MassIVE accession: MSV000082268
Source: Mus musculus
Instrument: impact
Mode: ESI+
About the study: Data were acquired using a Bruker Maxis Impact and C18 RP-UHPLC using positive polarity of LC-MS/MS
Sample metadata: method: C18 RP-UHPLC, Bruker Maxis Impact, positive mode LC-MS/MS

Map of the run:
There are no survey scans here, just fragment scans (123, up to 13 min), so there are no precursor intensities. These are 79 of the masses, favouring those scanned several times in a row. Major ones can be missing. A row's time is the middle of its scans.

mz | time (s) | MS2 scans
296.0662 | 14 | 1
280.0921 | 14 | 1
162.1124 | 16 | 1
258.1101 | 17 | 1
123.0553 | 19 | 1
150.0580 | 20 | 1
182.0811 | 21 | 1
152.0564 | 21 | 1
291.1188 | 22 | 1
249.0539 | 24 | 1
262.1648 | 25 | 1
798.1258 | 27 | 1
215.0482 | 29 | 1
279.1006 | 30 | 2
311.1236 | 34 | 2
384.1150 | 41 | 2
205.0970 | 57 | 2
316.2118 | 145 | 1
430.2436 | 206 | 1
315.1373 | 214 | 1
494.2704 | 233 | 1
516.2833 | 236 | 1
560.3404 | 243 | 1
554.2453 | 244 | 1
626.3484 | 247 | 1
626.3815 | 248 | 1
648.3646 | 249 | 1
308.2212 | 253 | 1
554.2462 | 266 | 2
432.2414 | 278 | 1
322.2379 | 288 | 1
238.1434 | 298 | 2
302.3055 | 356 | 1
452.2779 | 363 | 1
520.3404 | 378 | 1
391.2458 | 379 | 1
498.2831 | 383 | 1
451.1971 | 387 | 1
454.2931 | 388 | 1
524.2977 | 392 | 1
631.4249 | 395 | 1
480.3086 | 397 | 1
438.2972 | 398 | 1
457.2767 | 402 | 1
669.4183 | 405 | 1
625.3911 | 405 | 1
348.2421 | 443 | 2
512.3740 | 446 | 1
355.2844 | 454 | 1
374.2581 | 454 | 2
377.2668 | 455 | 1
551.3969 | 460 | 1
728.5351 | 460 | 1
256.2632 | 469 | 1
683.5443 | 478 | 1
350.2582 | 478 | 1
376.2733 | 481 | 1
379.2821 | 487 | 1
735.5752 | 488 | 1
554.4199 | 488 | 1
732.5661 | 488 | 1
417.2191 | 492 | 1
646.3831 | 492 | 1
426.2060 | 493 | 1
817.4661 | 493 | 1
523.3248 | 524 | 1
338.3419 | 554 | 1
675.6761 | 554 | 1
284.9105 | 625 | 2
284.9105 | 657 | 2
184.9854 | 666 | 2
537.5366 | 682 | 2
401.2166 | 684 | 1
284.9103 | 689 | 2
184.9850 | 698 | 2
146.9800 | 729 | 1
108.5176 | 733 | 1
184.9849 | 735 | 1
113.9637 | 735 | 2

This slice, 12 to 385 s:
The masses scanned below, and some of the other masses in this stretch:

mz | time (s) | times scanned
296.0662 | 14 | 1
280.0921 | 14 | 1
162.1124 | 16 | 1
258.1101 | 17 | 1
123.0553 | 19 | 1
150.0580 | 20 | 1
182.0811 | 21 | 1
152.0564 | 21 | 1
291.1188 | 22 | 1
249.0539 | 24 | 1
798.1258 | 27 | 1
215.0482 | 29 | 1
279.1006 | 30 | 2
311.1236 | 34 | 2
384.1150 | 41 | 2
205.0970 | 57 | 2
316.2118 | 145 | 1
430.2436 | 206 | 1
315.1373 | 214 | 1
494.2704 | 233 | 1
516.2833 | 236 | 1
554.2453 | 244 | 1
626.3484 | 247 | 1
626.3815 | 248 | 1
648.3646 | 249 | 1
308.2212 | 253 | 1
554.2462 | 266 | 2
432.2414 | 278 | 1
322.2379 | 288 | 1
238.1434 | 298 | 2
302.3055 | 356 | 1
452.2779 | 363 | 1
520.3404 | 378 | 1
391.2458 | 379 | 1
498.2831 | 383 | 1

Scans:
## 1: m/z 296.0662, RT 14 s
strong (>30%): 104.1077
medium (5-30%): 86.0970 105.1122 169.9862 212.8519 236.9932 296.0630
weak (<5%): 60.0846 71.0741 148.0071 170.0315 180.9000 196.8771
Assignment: [M+K]+ of C8H20NO6P, probably Glycero-3-phosphocholine, C[N+](C)(C)CCOP(=O)([O-])OCC(O)CO.
Possible structures for C8H20NO6P [M+K]+ (probability): Glycero-3-phosphocholine, C[N+](C)(C)CCOP(=O)([O-])OCC(O)CO (0.80); none of these (0.20)
Peak formulas, by exact mass: m/z 86.0970 C5H12N+; m/z 104.1077 C5H14NO+ choline; m/z 236.9932 C5H11KO6P+ (piece *CCOP(=O)([O-])OCC(O)CO); m/z 296.0630 C8H20KNO6P+ precursor

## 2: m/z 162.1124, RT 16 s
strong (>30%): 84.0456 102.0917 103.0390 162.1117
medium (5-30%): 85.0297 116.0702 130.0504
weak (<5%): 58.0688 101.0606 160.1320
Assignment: The ion is C7H16NO3+. This scan alone may not settle the call.

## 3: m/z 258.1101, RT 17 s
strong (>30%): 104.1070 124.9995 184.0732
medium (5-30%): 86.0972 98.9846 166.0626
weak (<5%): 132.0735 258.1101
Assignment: Elutes with scan 1, and together they fit one molecule, C8H20NO6P, as [M+K]+ there and [M+H]+ here. Neutral formula C8H20NO6P ([M+H]+); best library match Glycero-3-phosphocholine, SMILES C[N+](C)(C)CCOP(=O)([O-])OCC(O)CO.
Peak formulas, by exact mass: m/z 86.0972 C5H12N+ (C3H9O6P lost); m/z 98.9846 H4O4P+ (C8H17NO2 lost); m/z 104.1070 C5H14NO+ choline; m/z 124.9995 C2H6O4P+ (C6H15NO2 lost); m/z 166.0626 C5H13NO3P+ (piece *P(=O)([O-])OCC[N+](C)(C)C); m/z 184.0732 C5H15NO4P+ phosphocholine head group; m/z 258.1101 C8H21NO6P+ precursor

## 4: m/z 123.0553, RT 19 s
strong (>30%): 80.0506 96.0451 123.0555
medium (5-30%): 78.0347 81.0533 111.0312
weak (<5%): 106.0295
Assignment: The ion is C6H7N2O+. This scan alone may not settle the call.

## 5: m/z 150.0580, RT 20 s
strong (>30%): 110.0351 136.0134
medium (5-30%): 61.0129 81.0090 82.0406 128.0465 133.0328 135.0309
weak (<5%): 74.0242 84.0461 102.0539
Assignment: Tentative composition C5H12NO2S+. Much of the strong signal is not assigned to this ion.

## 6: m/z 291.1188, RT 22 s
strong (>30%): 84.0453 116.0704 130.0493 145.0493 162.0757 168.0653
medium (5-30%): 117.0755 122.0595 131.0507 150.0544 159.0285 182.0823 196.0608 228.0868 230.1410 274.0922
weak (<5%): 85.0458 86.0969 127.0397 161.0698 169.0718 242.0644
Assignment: Likely formula C11H18N2O7 ([M+H]+, ion C11H19N2O7+). Class: Carboxylic acids and derivatives.
Possible structures for C11H18N2O7 [M+H]+ (probability): COC(=O)CCC(NC(=O)CCC(N)C(=O)O)C(=O)O (in silico) (0.21); COC(=O)C(N)CCC(=O)NC(CCC(=O)O)C(=O)O (0.03); none of these (0.76)
Peak formulas, by exact mass: m/z 116.0704 C5H10NO2+ (C6H9NO5 lost); m/z 122.0595 C7H8NO+ (C4H11NO6 lost); m/z 130.0493 C5H8NO3+ (C6H11NO4 lost); m/z 145.0493 C6H9O4+ (C5H10N2O3 lost); m/z 150.0544 C8H8NO2+; m/z 159.0285 C6H7O5+ (C5H12N2O2 lost); m/z 162.0757 C6H12NO4+ (C5H7NO3 lost); m/z 168.0653 C8H10NO3+ (C3H9NO4 lost); m/z 196.0608 C9H10NO4+; m/z 228.0868 C10H14NO5+ (CH5NO2 lost); m/z 274.0922 C11H16NO7+ (NH3 lost)

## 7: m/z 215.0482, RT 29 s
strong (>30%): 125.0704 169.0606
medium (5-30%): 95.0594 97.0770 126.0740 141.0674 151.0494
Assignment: Tentative composition C8H11N2O3S+.
Peak formulas, by exact mass: m/z 95.0594 C5H7N2+ (C3H4O3S lost); m/z 125.0704 C6H9N2O+ (C2H2O2S lost); m/z 151.0494 C7H7N2O2+ (CH4OS lost); m/z 169.0606 C7H9N2O3+ (CH2S lost)

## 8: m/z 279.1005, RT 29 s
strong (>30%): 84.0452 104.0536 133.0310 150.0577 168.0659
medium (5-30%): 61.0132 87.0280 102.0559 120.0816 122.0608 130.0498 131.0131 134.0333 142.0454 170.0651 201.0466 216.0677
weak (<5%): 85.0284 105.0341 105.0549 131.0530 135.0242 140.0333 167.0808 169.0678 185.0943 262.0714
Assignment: [M+H]+ of C10H18N2O5S, probably gamma-Glutamylmethionine, CSCCC(NC(=O)CCC(N)C(=O)O)C(=O)O.
Possible structures for C10H18N2O5S [M+H]+ (probability): gamma-Glutamylmethionine, CSCCC(NC(=O)CCC(N)C(=O)O)C(=O)O (0.77); none of these (0.23)
Peak formulas, by exact mass: m/z 84.0452 C4H6NO+ (C6H13NO4S lost); m/z 104.0536 C4H10NS+ (C6H9NO5 lost); m/z 120.0816 C8H10N+; m/z 122.0608 C7H8NO+; m/z 130.0498 C5H8NO3+ (piece *C(=O)CCC(N)C(=O)O); m/z 133.0310 C5H9O2S+ (piece *C(CCSC)C(=O)O); m/z 150.0577 C5H12NO2S+ (piece *NC(CCSC)C(=O)O); m/z 168.0659 C8H10NO3+

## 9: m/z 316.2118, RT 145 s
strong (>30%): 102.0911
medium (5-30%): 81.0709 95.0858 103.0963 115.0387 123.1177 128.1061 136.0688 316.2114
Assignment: Tentative composition C16H30NO5+. This spectrum alone may not be enough to confirm it.
Peak formulas, by exact mass: m/z 95.0858 C7H11+; m/z 102.0911 C5H12NO+; m/z 115.0387 C5H7O3+; m/z 123.1177 C9H15+ (C7H15NO5 lost); m/z 128.1061 C7H14NO+ (C9H16O4 lost); m/z 316.2114 C16H30NO5+ precursor

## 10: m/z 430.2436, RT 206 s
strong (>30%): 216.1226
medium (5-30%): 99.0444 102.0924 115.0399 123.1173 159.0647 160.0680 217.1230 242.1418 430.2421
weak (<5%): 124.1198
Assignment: [M+H]+ of C21H35NO8, probably COC(=O)CCC(=O)OCCN1C(C)(C)CC(OC(=O)CCC(=O)OC)CC1(C)C.
Possible structures for C21H35NO8 [M+H]+ (probability): COC(=O)CCC(=O)OCCN1C(C)(C)CC(OC(=O)CCC(=O)OC)CC1(C)C (0.78); none of these (0.22)
Peak formulas, by exact mass: m/z 99.0444 C5H7O2+; m/z 123.1173 C9H15+; m/z 159.0647 C7H11O4+ (piece *CCOC(=O)CCC(=O)OC); m/z 216.1226 C10H18NO4+; m/z 430.2421 C21H36NO8+ precursor

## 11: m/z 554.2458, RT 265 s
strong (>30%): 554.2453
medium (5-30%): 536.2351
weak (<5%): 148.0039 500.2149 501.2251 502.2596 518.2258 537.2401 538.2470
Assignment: Losses from the precursor: H2O to 536.2351, 2 H2O to 518.2258, 3 H2O to 500.2149. No formula scored well. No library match.

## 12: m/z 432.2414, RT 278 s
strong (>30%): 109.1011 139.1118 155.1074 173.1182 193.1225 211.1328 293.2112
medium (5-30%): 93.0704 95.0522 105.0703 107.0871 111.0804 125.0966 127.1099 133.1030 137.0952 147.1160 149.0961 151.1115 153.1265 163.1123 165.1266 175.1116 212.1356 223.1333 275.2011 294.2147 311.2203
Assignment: Low-mass fragments fit 163.1123 C11H15O+, 151.1115 C10H15O+, 149.0961 C10H13O+, 139.1118 C9H15O+, 125.0966 C8H13O+, 111.0804 C7H11O+, 109.1011 C8H13+, 105.0703 C8H9+, 93.0704 C7H9+. No formula scored well. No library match.

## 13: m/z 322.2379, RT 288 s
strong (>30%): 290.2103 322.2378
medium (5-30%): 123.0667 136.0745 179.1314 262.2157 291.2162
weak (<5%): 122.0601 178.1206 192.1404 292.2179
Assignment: Likely formula C19H31NO3 ([M+H]+, ion C19H32NO3+). This scan alone may not settle the call.
Possible structures for C19H31NO3 [M+H]+ (probability): Penicolinate D, COC(=O)c1ccc(CCCCCCCCCCC(C)O)cn1 (0.09); CCCCCCCCC1CCC(O)c2[nH]c(C)c(OC)c(=O)c21 (0.03); none of these (0.88)
Peak formulas, by exact mass: m/z 122.0601 C7H8NO+; m/z 262.2157 C17H28NO+ (C2H4O2 lost); m/z 290.2103 C18H28NO2+ (CH4O lost); m/z 322.2378 C19H32NO3+ precursor

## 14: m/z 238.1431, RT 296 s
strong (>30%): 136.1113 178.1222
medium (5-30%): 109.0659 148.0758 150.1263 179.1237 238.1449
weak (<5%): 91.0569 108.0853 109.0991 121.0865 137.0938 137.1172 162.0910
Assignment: Likely formula C13H19NO3 ([M+H]+, ion C13H20NO3+).
Peak formulas, by exact mass: m/z 136.1113 C9H14N+ (C4H6O3 lost); m/z 148.0758 C9H10NO+ (C4H10O2 lost); m/z 162.0910 C10H12NO+ (C3H8O2 lost); m/z 178.1222 C11H16NO+ (C2H4O2 lost); m/z 238.1449 C13H20NO3+ precursor

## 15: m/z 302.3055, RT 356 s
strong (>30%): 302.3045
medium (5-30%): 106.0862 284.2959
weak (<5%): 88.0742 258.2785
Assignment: The ion is C18H40NO2+.

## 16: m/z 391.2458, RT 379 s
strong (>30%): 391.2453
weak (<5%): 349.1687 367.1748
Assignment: The ion is C21H36NaO5+. This scan alone may not settle the call.

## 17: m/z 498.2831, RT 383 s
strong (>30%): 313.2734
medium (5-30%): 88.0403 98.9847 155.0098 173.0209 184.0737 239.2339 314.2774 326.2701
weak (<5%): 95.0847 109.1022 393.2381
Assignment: Probably LPS 16:0, C22H44NO9P, as [M+H]+.
Peak formulas, by exact mass: m/z 98.9847 H4O4P+; m/z 155.0098 C3H8O5P+; m/z 173.0209 C3H10O6P+; m/z 184.0737 C5H15NO4P+; m/z 313.2734 C19H37O3+ (C3H8NO6P lost); m/z 326.2701 C19H36NO3+ (C3H9O6P lost); m/z 393.2381 C19H38O6P+ (C3H7NO3 lost)

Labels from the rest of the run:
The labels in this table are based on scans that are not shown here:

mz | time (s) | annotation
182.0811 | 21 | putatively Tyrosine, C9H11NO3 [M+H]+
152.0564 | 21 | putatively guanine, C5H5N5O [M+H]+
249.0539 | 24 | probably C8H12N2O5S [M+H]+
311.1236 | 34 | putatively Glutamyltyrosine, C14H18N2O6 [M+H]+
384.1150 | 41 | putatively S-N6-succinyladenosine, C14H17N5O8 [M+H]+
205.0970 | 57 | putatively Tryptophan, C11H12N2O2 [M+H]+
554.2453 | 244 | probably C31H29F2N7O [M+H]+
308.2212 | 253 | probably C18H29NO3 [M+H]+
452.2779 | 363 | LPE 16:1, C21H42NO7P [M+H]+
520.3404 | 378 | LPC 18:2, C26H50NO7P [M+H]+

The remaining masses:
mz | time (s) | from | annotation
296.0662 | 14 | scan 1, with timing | probably [M+K]+ of the molecule that gives 258.1101 (putatively Glycero-3-phosphocholine)
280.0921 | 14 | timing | probably [M+Na]+ of the molecule that gives 258.1101 (putatively Glycero-3-phosphocholine)
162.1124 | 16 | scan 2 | probably C7H16NO3+
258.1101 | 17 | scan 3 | putatively Glycero-3-phosphocholine, C8H20NO6P [M+H]+
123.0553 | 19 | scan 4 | probably C6H7N2O+
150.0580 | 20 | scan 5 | tentatively C5H12NO2S+ (the spectrum may be mixed)
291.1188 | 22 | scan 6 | probably C11H18N2O7 [M+H]+
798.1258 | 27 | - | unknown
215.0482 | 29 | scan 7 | tentatively C8H11N2O3S+
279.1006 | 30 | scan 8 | likely gamma-Glutamylmethionine, C10H18N2O5S [M+H]+
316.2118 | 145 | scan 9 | tentatively C16H30NO5+
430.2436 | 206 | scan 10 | likely COC(=O)CCC(=O)OCCN1C(C)(C)CC(OC(=O)CCC(=O)OC)CC1(C)C, C21H35NO8 [M+H]+, usually a lab contaminant
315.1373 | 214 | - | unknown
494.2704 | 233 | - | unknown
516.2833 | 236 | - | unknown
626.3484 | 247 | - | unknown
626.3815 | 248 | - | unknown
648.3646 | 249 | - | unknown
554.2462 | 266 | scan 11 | unknown
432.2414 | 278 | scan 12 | unknown
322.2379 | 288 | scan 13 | probably C19H31NO3 [M+H]+
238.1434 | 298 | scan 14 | probably C13H19NO3 [M+H]+
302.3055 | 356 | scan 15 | probably C18H40NO2+
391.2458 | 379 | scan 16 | probably C21H36NaO5+
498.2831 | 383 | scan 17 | likely LPS 16:0, C22H44NO9P [M+H]+

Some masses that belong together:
- At 17 s, 3 masses probably come from one molecule, putatively Glycero-3-phosphocholine (C8H20NO6P): 258.1101 [M+H]+, 280.0921 [M+Na]+ and 296.0662 [M+K]+.